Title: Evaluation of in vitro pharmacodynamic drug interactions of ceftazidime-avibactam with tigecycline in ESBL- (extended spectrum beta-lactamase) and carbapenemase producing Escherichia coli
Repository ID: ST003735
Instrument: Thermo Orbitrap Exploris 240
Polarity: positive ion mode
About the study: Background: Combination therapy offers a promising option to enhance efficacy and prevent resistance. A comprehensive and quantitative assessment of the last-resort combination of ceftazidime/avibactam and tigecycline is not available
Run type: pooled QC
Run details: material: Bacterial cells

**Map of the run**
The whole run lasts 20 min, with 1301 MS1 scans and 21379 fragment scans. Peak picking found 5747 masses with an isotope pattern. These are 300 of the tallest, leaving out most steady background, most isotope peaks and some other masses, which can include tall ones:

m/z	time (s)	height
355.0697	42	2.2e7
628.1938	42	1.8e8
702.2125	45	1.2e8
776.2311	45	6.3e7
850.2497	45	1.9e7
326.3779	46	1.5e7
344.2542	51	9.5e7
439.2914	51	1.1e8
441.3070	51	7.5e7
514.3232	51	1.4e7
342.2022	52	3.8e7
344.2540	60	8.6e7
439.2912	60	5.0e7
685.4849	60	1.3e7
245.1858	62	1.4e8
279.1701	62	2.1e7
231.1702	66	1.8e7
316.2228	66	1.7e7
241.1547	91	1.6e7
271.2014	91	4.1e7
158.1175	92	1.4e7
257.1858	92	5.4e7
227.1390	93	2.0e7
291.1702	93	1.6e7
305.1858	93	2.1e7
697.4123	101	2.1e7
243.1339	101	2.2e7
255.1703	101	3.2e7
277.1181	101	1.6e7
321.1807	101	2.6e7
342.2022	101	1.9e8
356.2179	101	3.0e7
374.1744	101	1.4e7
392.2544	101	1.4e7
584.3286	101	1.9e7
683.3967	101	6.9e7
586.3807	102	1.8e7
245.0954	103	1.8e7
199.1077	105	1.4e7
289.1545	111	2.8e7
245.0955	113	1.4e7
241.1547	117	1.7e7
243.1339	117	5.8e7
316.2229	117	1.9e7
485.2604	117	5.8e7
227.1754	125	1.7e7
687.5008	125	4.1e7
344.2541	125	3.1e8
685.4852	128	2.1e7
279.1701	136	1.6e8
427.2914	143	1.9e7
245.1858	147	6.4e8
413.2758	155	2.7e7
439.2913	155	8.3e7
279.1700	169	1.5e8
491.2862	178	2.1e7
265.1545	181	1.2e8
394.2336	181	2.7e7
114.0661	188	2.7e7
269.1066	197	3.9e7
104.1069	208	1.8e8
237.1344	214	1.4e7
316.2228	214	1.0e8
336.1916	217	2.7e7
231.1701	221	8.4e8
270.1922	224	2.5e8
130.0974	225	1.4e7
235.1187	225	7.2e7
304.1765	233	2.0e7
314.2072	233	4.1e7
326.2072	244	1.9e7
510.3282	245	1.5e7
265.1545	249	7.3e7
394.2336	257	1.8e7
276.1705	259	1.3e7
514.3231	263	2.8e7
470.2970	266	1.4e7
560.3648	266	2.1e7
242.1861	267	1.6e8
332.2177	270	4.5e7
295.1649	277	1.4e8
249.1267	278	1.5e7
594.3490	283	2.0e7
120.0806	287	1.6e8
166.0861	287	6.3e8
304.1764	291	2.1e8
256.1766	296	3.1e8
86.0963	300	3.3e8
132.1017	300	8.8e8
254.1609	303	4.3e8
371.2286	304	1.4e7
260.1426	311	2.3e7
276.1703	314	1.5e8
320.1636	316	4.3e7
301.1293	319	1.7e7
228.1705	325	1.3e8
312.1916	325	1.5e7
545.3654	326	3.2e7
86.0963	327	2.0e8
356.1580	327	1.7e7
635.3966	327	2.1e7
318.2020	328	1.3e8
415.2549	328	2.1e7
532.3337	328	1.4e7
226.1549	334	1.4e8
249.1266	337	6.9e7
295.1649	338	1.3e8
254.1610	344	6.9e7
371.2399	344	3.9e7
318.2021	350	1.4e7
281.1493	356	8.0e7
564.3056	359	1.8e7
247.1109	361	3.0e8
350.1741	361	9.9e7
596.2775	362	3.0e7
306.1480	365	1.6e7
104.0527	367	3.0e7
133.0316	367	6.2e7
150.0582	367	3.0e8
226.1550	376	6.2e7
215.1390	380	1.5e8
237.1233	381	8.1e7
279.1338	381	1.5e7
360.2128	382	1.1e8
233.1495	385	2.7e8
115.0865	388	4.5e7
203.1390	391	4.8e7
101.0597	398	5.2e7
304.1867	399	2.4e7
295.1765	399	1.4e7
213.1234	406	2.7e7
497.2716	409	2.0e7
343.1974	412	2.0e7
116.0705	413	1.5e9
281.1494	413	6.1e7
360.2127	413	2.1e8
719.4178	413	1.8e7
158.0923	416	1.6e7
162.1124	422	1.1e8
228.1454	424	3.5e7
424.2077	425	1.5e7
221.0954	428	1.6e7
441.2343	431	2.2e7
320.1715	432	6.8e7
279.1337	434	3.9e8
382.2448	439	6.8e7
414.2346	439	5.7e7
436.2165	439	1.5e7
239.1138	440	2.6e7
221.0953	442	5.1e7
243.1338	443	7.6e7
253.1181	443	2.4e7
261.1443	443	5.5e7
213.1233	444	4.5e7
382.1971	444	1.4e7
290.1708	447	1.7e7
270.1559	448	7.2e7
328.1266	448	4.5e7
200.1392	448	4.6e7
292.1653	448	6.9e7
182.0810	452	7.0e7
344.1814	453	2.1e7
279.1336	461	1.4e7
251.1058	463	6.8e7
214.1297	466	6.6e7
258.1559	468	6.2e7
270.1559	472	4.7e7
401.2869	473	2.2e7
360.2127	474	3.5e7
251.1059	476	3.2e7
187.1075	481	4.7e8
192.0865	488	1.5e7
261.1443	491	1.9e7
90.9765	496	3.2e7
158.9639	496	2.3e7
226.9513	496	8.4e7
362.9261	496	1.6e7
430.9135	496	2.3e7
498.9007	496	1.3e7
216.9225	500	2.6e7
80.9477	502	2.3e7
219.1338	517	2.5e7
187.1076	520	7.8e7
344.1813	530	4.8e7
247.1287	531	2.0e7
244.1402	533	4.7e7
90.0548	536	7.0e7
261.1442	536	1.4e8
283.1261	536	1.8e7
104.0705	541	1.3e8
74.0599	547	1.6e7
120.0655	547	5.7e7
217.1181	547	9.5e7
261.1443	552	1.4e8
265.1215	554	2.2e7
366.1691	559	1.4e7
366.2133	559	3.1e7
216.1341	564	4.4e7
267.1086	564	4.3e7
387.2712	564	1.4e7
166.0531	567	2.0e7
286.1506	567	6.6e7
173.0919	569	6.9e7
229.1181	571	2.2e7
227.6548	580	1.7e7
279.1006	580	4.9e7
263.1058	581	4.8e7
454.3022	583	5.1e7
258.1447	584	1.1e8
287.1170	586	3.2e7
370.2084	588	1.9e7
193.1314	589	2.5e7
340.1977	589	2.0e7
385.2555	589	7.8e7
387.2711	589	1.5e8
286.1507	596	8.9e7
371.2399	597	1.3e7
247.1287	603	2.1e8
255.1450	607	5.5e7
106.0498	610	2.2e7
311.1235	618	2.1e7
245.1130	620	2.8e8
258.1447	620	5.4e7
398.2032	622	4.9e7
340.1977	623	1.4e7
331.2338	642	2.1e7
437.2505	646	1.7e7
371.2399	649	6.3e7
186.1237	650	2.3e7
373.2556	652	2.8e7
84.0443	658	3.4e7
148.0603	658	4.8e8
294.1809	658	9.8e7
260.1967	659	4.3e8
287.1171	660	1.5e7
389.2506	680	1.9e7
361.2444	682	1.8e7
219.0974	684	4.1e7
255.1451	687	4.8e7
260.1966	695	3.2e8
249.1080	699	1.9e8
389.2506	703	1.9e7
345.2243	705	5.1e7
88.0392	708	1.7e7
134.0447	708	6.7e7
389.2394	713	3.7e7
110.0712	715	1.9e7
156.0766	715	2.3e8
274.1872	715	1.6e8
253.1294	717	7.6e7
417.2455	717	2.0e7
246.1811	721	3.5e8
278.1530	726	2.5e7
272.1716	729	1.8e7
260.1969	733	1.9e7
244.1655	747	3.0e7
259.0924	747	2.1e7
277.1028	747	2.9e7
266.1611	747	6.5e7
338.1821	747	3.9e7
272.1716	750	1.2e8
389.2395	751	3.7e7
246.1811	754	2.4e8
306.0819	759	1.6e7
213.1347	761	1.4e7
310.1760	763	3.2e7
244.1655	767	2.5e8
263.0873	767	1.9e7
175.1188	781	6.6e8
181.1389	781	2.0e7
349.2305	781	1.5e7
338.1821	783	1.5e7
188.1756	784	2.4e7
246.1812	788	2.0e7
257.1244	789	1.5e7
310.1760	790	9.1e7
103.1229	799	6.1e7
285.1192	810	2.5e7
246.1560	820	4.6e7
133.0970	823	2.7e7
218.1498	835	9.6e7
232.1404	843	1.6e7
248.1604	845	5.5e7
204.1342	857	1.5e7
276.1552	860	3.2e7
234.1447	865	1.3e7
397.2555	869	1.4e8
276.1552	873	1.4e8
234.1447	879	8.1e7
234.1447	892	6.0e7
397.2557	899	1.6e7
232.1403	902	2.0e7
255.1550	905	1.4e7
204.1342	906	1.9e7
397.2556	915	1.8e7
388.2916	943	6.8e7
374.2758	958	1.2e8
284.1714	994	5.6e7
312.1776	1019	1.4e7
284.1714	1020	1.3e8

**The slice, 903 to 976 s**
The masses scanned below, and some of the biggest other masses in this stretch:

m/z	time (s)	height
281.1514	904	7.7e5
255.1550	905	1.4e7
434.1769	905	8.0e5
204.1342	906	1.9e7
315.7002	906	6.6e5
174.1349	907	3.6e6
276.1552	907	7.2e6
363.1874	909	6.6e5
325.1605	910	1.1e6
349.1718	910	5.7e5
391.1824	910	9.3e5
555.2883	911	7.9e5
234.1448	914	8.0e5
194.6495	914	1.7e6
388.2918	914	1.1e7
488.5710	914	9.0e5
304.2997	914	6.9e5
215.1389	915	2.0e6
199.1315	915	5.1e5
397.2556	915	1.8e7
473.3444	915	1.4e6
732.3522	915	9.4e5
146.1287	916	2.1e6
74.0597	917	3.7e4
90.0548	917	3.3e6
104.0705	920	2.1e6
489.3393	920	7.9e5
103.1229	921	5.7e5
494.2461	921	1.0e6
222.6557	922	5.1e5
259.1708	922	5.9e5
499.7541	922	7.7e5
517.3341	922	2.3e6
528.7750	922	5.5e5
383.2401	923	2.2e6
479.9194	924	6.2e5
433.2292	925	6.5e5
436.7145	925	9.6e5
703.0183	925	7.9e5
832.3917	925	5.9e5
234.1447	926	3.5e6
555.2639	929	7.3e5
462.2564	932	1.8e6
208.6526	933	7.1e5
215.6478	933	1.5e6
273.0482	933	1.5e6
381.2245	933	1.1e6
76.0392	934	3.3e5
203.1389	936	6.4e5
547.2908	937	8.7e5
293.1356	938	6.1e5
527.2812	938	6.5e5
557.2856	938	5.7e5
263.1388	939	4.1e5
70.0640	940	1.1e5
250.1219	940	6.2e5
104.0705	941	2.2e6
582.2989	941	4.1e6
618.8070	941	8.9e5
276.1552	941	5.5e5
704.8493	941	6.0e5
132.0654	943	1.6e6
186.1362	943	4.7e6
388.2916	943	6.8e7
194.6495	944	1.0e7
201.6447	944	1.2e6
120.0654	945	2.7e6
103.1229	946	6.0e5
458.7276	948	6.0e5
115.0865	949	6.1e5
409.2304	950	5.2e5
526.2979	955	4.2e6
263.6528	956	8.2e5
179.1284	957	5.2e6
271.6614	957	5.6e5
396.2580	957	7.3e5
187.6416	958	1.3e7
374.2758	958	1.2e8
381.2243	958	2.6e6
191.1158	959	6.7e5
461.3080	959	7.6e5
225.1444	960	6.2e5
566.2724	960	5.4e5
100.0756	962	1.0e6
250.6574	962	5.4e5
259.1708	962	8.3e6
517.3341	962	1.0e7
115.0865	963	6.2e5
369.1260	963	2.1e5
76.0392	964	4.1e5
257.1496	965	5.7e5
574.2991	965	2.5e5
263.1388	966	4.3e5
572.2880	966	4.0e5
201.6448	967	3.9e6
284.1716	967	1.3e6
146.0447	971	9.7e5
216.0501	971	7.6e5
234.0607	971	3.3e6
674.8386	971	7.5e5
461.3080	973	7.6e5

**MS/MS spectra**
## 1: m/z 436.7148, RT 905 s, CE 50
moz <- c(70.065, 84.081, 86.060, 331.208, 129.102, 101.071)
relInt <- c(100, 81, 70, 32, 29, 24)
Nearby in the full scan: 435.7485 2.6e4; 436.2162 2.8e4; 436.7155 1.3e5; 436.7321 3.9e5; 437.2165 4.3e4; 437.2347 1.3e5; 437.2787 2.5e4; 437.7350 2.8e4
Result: By mass alone: 129.102 C6H13N2O+, 101.071 C4H9N2O+, 86.060 C4H8NO+, 84.081 C5H10N+, 70.065 C4H8N+. Commonly read as 84.081 (lysine or pipecolate immonium), 70.065 (proline immonium), though other structures fit. No formula scored well. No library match. The spectrum may be mixed.

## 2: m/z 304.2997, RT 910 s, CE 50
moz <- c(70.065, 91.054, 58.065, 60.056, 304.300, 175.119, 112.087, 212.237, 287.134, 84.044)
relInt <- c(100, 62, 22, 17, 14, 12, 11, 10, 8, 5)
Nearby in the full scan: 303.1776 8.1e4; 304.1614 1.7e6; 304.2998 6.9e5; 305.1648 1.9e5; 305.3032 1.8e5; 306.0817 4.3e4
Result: Tentatively Benzododecinium, CCCCCCCCCCCC[N+](C)(C)Cc1ccccc1 or a related isomer (C21H38N, [M]+). The spectrum may be mixed.

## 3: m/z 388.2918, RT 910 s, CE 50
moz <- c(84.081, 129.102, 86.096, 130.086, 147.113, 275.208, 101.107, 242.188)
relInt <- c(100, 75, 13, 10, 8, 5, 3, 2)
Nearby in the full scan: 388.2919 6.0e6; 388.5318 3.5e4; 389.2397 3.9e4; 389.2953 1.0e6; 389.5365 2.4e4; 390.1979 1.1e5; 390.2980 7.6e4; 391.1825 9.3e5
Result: Ion C18H38N5O4+, likely [M+H]+ of C18H37N5O4; structure open.
Structure candidates for C18H37N5O4 [M+H]+, most likely first: lysylleucyllysine, CC(C)CC(NC(=O)C(N)CCCCN)C(=O)NC(CCCCN)C(=O)O, p=0.13; leucyllysyllysine, CC(C)CC(N)C(=O)NC(CCCCN)C(=O)NC(CCCCN)C(=O)O, p=0.04; lysylisoleucyllysine, CCC(C)C(NC(=O)C(N)CCCCN)C(=O)NC(CCCCN)C(=O)O, p=0.04; none of these, p=0.79

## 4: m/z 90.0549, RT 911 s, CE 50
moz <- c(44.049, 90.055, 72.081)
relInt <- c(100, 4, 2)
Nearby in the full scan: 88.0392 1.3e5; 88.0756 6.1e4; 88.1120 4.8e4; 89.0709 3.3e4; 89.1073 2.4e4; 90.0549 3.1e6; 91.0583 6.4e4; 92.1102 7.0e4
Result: Losses from the precursor: CH2O2 to 44.049. [M+H]+ of C3H7NO2; best candidate, uncertain: Alanine, CC(N)C(=O)O. Likely class: Carboxylic acids and derivatives.
Structure candidates for C3H7NO2 [M+H]+, most likely first: Alanine, CC(N)C(=O)O, p=0.51; Sarcosine, CNCC(=O)O, p=0.13; none of these, p=0.36

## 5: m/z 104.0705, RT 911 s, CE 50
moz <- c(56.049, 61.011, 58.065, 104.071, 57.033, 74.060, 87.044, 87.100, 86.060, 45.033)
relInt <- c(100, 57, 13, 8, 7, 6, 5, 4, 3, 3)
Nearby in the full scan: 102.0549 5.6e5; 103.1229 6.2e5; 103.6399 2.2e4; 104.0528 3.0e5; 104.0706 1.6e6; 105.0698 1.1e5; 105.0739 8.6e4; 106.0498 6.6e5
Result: Losses from the precursor: CH2O2 to 58.065. Ion C4H10NO2+, likely [M+H]+ of C4H9NO2; structure open.
Structure candidates for C4H9NO2 [M+H]+, most likely first: (3-aminooxetan-3-yl)methanol, NC1(CO)COC1, p=0.11; none of these, p=0.89

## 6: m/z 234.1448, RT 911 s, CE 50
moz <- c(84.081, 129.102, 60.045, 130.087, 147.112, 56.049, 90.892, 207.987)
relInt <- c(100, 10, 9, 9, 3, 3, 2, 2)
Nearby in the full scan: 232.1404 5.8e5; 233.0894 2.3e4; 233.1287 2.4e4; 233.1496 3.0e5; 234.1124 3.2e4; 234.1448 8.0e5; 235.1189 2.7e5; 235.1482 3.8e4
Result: [M+H]+ of C9H19N3O4; probably Seryl-lysine, NCCCCC(NC(=O)C(N)CO)C(=O)O or a near isomer. Likely class: Carboxylic acids and derivatives.

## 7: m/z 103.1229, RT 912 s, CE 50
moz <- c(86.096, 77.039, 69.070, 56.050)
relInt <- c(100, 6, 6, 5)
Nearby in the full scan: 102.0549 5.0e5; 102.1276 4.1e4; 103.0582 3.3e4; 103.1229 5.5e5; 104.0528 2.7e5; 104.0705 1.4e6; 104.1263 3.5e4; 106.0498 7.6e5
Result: Losses from the precursor: NH3 to 86.096. Likely Cadaverine, NCCCCCN (C5H14N2, [M+H]+). Likely class: Organonitrogen compounds.
Structure candidates for C5H14N2 [M+H]+, most likely first: Cadaverine, NCCCCCN, p=0.86; none of these, p=0.14

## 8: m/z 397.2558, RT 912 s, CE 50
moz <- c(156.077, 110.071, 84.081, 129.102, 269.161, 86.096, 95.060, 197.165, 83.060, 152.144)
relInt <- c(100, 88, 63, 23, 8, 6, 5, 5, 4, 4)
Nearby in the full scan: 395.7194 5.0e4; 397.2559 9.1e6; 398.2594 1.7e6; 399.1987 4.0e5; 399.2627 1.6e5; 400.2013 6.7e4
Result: Tentatively CC(C)CC(NC(=O)C(Cc1cnc[nH]1)NC(=O)C(N)CCCCN)C(=O)O or a related isomer (C18H32N6O4, [M+H]+). Likely class: Polypeptides.

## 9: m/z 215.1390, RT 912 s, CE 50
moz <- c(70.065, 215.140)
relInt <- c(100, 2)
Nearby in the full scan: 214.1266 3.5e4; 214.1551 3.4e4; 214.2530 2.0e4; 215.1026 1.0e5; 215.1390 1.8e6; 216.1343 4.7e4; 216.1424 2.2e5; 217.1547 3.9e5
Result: [M+H]+ of C10H18N2O3; probably H-Pro-Val-OH, CC(C)C(NC(=O)C1CCCN1)C(=O)O or a near isomer. Likely class: Carboxylic acids and derivatives.

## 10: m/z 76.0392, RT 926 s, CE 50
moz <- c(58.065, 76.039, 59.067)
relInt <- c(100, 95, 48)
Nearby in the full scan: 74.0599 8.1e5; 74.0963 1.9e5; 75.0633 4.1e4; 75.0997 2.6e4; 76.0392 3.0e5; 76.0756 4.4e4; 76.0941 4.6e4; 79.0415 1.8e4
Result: Best ion formula, uncertain: C2H6NO2+.

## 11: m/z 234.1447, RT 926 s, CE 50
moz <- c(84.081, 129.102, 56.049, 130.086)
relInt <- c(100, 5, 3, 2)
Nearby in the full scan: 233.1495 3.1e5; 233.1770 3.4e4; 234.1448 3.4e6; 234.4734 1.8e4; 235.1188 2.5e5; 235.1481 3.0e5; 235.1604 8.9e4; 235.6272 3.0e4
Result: [M+H]+ of C9H19N3O4; probably Seryl-lysine, NCCCCC(NC(=O)C(N)CO)C(=O)O or a near isomer. Likely class: Carboxylic acids and derivatives.

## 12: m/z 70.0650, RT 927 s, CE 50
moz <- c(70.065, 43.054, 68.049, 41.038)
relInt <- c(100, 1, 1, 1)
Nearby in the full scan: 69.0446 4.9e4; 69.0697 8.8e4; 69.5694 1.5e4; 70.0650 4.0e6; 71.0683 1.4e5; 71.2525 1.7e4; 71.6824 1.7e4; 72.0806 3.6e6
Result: Losses from the precursor: HCN to 43.054. The ion is C4H8N+.

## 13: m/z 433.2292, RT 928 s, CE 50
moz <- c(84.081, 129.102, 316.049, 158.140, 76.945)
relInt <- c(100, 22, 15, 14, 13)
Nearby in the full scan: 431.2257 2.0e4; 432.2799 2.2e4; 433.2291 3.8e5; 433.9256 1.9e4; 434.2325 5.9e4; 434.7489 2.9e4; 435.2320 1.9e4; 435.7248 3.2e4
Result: By mass alone: 158.140 C6H16N5+, 129.102 C6H13N2O+, 84.081 C5H10N+. Commonly read as 84.081 (lysine or pipecolate immonium), though other structures fit. No formula scored well. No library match.

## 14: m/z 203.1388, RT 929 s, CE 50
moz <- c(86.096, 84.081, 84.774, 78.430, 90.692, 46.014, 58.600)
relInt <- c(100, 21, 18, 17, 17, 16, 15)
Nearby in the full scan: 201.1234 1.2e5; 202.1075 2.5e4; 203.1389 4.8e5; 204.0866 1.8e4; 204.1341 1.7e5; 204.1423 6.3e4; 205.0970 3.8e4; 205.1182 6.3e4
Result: The ion is C9H19N2O3+. Likely class: Carboxylic acids and derivatives.
Structure candidates for C9H18N2O3 [M+H]+, most likely first: Leu-ala, CC(C)CC(N)C(=O)NC(C)C(=O)O, p=0.15; Ala-Leu, CC(C)CC(NC(=O)C(C)N)C(=O)O, p=0.06; Ala-Ile, CCC(C)C(NC(=O)C(C)N)C(=O)O, p=0.05; none of these, p=0.74

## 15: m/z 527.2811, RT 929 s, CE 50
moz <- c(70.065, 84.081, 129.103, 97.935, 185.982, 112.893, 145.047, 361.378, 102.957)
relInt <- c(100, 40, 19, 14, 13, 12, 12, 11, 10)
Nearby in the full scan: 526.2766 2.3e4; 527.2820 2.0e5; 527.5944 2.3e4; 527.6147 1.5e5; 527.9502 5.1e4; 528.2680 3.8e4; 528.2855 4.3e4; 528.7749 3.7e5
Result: By mass alone: 84.081 C5H10N+, 70.065 C4H8N+. Commonly read as 84.081 (lysine or pipecolate immonium), 70.065 (proline immonium), though other structures fit. No formula scored well. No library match.

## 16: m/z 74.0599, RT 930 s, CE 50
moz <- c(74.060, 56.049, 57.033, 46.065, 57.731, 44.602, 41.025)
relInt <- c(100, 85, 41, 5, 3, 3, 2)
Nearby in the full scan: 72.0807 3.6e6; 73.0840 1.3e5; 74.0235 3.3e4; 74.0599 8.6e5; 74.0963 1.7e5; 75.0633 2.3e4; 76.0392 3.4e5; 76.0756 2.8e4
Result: Losses from the precursor: NH3 to 57.033, H2O to 56.049. Ion C3H8NO+, likely [M+H]+ of C3H7NO; structure open.
Structure candidates for C3H7NO [M+H]+, most likely first: Aminoacetone, CC(=O)CN, p=0.39; Propanamide, CCC(N)=O, p=0.09; 2-aminoprop-2-en-1-ol, C=C(N)CO, p=0.03; none of these, p=0.49

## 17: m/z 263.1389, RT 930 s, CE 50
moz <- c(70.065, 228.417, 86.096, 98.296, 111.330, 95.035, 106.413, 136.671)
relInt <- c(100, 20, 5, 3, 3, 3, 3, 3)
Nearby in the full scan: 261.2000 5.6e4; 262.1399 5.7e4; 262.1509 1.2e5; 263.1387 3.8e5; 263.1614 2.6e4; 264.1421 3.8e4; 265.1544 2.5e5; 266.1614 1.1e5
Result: Ion C14H19N2O3+, likely [M+H]+ of C14H18N2O3; structure open. This scan alone may not settle the call.
Structure candidates for C14H18N2O3 [M+H]+, most likely first: Prolylyphenylalanine, O=C(O)C(Cc1ccccc1)NC(=O)C1CCCN1, p=0.29; none of these, p=0.71

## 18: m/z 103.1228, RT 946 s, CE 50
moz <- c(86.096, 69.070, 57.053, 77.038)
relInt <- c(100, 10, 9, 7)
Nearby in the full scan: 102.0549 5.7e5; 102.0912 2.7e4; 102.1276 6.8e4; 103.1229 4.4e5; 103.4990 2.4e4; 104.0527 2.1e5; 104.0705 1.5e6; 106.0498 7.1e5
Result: Losses from the precursor: NH3 to 86.096. Likely Cadaverine, NCCCCCN (C5H14N2, [M+H]+). Likely class: Organonitrogen compounds.
Structure candidates for C5H14N2 [M+H]+, most likely first: Cadaverine, NCCCCCN, p=0.86; none of these, p=0.14

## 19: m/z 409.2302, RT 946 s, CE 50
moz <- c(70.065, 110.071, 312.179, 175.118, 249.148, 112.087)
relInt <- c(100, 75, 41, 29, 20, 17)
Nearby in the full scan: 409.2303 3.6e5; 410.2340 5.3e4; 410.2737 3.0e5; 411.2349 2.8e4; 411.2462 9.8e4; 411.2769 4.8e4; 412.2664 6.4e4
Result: Ion C17H29N8O4+, likely [M+H]+ of C17H28N8O4; structure open.
Structure candidates for C17H28N8O4 [M+H]+, most likely first: NC(N)=NCCCC(NC(=O)C(N)Cc1cnc[nH]1)C(=O)N1CCCC1C(=O)O, p=0.12; NC(N)=NCCCC(N)C(=O)NC(Cc1cnc[nH]1)C(=O)N1CCCC1C(=O)O, p=0.03; none of these, p=0.85

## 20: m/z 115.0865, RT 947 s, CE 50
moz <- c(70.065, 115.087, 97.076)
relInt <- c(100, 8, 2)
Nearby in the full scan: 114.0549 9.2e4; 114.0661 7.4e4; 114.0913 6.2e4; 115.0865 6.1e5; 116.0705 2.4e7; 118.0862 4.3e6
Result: Losses from the precursor: CH3NO to 70.065. The ion is C5H11N2O+. Likely class: Carboxylic acids and derivatives.

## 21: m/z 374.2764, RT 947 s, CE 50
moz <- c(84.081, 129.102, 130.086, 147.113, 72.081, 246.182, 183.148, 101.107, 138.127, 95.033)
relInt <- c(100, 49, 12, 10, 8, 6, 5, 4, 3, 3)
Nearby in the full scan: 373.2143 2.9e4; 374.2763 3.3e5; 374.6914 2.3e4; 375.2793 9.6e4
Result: Tentatively lysylvalyllysine, CC(C)C(NC(=O)C(N)CCCCN)C(=O)NC(CCCCN)C(=O)O or a related isomer (C17H35N5O4, [M+H]+). Likely class: Polypeptides.

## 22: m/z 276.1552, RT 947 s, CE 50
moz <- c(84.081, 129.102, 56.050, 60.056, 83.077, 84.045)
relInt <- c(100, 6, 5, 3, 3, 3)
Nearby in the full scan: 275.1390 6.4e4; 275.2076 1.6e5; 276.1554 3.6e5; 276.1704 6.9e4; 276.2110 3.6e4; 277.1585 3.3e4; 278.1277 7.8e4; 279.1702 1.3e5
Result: Tentatively lysylglutamic acid, NCCCCC(N)C(=O)NC(CCC(=O)O)C(=O)O or a related isomer (C11H21N3O5, [M+H]+). Likely class: Carboxylic acids and derivatives.

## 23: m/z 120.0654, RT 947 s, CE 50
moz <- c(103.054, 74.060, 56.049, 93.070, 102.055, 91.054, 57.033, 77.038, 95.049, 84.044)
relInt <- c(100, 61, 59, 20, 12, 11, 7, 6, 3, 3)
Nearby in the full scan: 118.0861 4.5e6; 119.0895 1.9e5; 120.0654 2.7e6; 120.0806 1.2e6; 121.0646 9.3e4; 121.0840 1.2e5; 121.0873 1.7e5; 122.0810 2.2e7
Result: Losses from the precursor: H2O to 102.055, CH2O2 to 74.060, CH2O2 + H2O to 56.049. The ion is C4H10NO3+. Likely class: Carboxylic acids and derivatives.

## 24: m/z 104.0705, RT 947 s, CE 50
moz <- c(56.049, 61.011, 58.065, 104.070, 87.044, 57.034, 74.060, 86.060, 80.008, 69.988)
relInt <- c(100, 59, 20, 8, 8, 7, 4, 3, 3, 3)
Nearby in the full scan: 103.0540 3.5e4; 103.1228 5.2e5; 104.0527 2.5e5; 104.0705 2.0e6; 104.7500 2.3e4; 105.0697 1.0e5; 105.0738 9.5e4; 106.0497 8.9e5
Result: Losses from the precursor: CH2O2 to 58.065. Ion C4H10NO2+, likely [M+H]+ of C4H9NO2; structure open.
Structure candidates for C4H9NO2 [M+H]+, most likely first: (3-aminooxetan-3-yl)methanol, NC1(CO)COC1, p=0.11; none of these, p=0.89

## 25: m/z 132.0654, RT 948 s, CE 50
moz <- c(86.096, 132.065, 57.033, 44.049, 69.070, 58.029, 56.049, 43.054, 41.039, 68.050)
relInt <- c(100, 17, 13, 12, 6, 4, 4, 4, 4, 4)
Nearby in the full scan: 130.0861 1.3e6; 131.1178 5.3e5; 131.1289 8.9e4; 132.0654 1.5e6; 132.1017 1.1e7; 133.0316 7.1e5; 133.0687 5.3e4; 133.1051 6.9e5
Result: The ion is C5H10NO3+. Some main peaks are unassigned, so the spectrum may be mixed. The spectrum may be mixed.

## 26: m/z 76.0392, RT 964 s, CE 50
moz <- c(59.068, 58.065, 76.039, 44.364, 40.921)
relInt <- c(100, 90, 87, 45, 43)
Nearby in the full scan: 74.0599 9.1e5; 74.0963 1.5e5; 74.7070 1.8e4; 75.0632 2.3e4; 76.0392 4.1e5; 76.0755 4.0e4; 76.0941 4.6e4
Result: Best ion formula, uncertain: C2H6NO2+. Some main peaks are unassigned, so the spectrum may be mixed.

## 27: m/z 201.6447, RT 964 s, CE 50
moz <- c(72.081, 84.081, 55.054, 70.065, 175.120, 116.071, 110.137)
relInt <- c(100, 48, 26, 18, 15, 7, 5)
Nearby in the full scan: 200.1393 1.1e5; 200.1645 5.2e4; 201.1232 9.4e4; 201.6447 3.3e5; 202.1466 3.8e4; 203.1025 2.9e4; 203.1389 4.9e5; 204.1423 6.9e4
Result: No formula scored well. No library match.

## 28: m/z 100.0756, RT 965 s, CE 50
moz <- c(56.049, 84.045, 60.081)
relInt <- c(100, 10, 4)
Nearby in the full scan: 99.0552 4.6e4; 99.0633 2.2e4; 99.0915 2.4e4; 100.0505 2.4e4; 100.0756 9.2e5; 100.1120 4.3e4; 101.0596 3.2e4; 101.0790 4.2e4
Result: The ion is C5H10NO+.

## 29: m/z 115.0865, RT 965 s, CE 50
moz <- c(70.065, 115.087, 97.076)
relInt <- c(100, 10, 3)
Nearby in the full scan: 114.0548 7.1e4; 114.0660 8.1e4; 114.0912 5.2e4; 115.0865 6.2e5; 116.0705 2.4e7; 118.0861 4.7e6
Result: Losses from the precursor: CH3NO to 70.065. The ion is C5H11N2O+. Likely class: Carboxylic acids and derivatives.
Structure candidates, most likely first: 3-aminopiperidin-2-one, NC1CCCNC1=O as [M+H]+, p=0.27; Ornithine, NCCCC(N)C(=O)O as [M+H-H2O]+, p=0.27; prolinamide, NC(=O)C1CCCN1 as [M+H]+, p=0.07; none of these, p=0.39

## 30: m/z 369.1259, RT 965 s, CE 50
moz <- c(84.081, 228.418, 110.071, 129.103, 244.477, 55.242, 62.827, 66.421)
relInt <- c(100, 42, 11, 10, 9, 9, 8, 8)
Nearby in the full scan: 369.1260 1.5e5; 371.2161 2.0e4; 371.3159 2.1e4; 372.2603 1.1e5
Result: Ion C12H25N4O5S2+, likely [M+H]+ of C12H24N4O5S2; structure open. This scan alone may not settle the call.
Structure candidates for C12H24N4O5S2 [M+H]+, most likely first: NCCCCC(N)C(=O)NC(CSSCC(N)C(=O)O)C(=O)O (in silico), p=0.17; none of these, p=0.83

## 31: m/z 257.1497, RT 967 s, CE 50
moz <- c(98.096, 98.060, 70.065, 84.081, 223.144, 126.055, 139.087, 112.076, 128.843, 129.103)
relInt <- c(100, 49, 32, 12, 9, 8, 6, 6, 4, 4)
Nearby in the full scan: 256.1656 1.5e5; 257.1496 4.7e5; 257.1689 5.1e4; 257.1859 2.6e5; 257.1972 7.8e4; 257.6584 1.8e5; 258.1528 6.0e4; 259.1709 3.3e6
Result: Ion C12H21N2O4+, likely [M+H]+ of C12H20N2O4; structure open. Likely class: Carboxylic acids and derivatives.
Structure candidates for C12H20N2O4 [M+H]+, most likely first: CCC(C)C(NC(=O)CN1CCCC1=O)C(=O)O, p=0.10; CC(C)CC(NC(=O)C1CCCN1C=O)C(=O)O (in silico), p=0.06; CCC(C)C(NC(=O)C1CCCN1C=O)C(=O)O (in silico), p=0.05; CC(C)CC(NC(=O)CN1CCCC1=O)C(=O)O, p=0.03; none of these, p=0.76

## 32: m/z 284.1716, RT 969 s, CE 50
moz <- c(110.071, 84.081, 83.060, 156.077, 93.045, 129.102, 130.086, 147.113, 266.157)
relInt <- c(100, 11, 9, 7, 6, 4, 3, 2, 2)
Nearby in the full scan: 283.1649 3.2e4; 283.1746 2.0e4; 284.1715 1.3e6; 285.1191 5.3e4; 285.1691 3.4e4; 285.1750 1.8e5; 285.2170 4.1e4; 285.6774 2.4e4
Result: Tentatively Histidinyl-Lysine, NCCCCC(NC(=O)C(N)Cc1c[nH]cn1)C(=O)O or a related isomer (C12H21N5O3, [M+H]+). Likely class: Carboxylic acids and derivatives.
Structure candidates for C12H21N5O3 [M+H]+, most likely first: Histidinyl-Lysine, NCCCCC(NC(=O)C(N)Cc1c[nH]cn1)C(=O)O, p=0.33; lysylhistidine, NCCCCC(N)C(=O)NC(Cc1cnc[nH]1)C(=O)O, p=0.14; none of these, p=0.53

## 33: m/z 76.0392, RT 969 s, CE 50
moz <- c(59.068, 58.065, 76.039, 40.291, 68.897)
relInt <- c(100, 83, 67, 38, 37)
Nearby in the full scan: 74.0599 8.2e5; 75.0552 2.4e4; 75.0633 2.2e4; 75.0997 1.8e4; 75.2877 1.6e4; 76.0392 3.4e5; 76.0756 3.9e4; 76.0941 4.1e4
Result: Best ion formula, uncertain: C2H6NO2+. Some main peaks are unassigned, so the spectrum may be mixed.

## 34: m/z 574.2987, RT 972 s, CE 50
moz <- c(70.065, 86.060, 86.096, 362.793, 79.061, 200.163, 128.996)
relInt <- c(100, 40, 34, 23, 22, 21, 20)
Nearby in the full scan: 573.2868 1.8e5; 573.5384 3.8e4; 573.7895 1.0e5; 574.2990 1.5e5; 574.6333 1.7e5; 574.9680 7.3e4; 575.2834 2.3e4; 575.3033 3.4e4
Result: By mass alone: 86.096 C5H12N+, 86.060 C4H8NO+, 70.065 C4H8N+. Commonly read as 86.096 (leucine or isoleucine immonium), 70.065 (proline immonium), though other structures fit. No formula scored well. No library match. The spectrum may be mixed.

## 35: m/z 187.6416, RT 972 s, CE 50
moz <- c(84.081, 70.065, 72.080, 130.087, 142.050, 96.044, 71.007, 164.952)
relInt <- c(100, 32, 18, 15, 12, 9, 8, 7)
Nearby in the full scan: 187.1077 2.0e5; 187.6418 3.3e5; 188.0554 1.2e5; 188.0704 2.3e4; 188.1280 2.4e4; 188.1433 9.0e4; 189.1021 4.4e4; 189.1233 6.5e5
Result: No formula scored well. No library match.

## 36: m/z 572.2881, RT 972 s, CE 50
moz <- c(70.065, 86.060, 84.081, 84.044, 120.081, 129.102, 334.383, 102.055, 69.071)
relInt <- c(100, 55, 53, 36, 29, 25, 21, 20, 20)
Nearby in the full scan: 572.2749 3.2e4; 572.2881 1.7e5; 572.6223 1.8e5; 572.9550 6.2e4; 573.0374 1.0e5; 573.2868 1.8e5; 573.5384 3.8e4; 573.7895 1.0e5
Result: By mass alone: 120.081 C8H10N+, 86.060 C4H8NO+, 84.081 C5H10N+, 84.044 C4H6NO+, 70.065 C4H8N+. Commonly read as 120.081 (phenylalanine immonium), 84.081 (lysine or pipecolate immonium), 84.044 (glutamate or glutamine fragment), though other structures fit. No formula scored well. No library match. The spectrum may be mixed.

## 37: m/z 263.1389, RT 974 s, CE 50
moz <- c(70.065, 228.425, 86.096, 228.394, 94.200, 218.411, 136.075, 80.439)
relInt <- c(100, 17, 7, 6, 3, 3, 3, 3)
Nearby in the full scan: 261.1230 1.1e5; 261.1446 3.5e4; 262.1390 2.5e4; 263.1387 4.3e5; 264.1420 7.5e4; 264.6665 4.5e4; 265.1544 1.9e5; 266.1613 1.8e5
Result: Ion C14H19N2O3+, likely [M+H]+ of C14H18N2O3; structure open.
Structure candidates for C14H18N2O3 [M+H]+, most likely first: Prolylyphenylalanine, O=C(O)C(Cc1ccccc1)NC(=O)C1CCCN1, p=0.29; none of these, p=0.71

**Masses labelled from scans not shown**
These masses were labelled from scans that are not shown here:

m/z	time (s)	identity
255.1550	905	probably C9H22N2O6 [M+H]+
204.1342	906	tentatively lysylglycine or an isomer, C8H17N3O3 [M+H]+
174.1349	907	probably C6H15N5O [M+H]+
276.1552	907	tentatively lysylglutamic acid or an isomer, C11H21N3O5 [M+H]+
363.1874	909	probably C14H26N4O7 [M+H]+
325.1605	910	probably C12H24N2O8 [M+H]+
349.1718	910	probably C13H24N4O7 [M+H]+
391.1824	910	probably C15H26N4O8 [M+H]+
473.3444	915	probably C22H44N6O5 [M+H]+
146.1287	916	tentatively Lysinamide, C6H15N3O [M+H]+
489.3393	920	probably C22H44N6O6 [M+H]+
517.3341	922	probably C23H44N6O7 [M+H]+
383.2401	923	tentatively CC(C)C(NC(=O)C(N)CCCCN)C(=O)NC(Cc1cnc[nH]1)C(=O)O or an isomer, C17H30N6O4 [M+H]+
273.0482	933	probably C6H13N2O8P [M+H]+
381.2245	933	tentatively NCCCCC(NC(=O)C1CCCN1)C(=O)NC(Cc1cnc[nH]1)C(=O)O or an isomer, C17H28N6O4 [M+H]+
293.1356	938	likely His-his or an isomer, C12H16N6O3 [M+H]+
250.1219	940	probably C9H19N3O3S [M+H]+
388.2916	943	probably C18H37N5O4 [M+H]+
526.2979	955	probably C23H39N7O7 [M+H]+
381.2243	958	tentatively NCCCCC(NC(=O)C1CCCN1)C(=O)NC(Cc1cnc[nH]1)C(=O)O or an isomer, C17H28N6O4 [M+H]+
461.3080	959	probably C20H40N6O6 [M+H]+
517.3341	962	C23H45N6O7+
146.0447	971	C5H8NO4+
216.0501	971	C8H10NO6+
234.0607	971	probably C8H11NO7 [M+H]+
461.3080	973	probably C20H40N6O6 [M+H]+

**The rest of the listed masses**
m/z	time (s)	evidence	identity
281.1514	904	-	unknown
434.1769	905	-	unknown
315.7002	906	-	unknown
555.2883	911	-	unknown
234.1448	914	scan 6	likely Seryl-lysine or an isomer, C9H19N3O4 [M+H]+
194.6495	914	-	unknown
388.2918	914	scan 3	probably C18H37N5O4 [M+H]+
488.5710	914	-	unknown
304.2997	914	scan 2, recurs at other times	tentatively Benzododecinium or an isomer, C21H38N [M]+ (the spectrum may be mixed), usually a lab contaminant (perhaps background, or a peak's tail)
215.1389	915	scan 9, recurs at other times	likely H-Pro-Val-OH or an isomer, C10H18N2O3 [M+H]+ (perhaps background, or a peak's tail)
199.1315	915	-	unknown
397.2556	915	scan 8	tentatively CC(C)CC(NC(=O)C(Cc1cnc[nH]1)NC(=O)C(N)CCCCN)C(=O)O or an isomer, C18H32N6O4 [M+H]+
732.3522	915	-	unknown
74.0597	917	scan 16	probably C3H7NO [M+H]+
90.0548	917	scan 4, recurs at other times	tentatively Alanine, C3H7NO2 [M+H]+ (perhaps background, or a peak's tail)
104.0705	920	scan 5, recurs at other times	probably C4H9NO2 [M+H]+ (perhaps background, or a peak's tail)
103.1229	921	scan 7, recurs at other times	likely Cadaverine, C5H14N2 [M+H]+ (perhaps background, or a peak's tail)
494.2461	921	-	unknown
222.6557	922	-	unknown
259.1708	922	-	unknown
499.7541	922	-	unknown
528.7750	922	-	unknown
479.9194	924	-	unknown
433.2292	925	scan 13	unknown
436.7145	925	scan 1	unknown
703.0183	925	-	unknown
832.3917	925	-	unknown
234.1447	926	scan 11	likely Seryl-lysine or an isomer, C9H19N3O4 [M+H]+
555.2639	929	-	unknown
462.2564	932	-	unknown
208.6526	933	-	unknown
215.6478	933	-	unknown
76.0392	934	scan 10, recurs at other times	tentatively C2H6NO2+ (perhaps background, or a peak's tail)
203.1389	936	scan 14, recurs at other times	C9H19N2O3+ (perhaps background, or a peak's tail)
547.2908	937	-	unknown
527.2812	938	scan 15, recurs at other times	unknown (perhaps background, or a peak's tail)
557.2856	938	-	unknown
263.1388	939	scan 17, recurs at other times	probably C14H18N2O3 [M+H]+ (perhaps background, or a peak's tail)
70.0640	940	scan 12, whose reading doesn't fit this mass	unknown
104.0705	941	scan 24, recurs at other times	probably C4H9NO2 [M+H]+ (perhaps background, or a peak's tail)
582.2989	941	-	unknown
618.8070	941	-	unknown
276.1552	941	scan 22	tentatively lysylglutamic acid or an isomer, C11H21N3O5 [M+H]+
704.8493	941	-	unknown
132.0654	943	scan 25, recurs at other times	probably C5H10NO3+ (the spectrum may be mixed) (perhaps background, or a peak's tail)
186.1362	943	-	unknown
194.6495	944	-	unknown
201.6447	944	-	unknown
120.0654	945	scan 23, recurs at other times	C4H10NO3+ (perhaps background, or a peak's tail)
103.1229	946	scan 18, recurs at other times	likely Cadaverine, C5H14N2 [M+H]+ (perhaps background, or a peak's tail)
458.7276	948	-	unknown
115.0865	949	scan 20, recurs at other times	C5H11N2O+ (perhaps background, or a peak's tail)
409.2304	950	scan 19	probably C17H28N8O4 [M+H]+
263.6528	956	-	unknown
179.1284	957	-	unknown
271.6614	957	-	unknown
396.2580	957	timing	probably [M+Na]+ of the molecule that gives 374.2758 (tentatively lysylvalyllysine or an isomer)
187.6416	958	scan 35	unknown
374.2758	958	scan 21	tentatively lysylvalyllysine or an isomer, C17H35N5O4 [M+H]+
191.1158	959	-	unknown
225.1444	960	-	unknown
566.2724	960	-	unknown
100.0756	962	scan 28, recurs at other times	C5H10NO+ (perhaps background, or a peak's tail)
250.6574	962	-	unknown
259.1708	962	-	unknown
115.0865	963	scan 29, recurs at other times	C5H11N2O+ (perhaps background, or a peak's tail)
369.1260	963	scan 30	probably C12H24N4O5S2 [M+H]+
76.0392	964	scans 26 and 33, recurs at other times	tentatively C2H6NO2+ (the spectrum may be mixed) (perhaps background, or a peak's tail)
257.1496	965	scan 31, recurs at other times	probably C12H20N2O4 [M+H]+ (perhaps background, or a peak's tail)
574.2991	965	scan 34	unknown
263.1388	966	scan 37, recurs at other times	probably C14H18N2O3 [M+H]+ (perhaps background, or a peak's tail)
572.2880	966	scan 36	unknown
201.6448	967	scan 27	unknown
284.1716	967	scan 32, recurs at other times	tentatively Histidinyl-Lysine or an isomer, C12H21N5O3 [M+H]+ (perhaps background, or a peak's tail)
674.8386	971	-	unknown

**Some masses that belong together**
- At 958 s, 2 masses probably come from one molecule, tentatively lysylvalyllysine or an isomer (C17H35N5O4): 374.2758 [M+H]+ and 396.2580 [M+Na]+.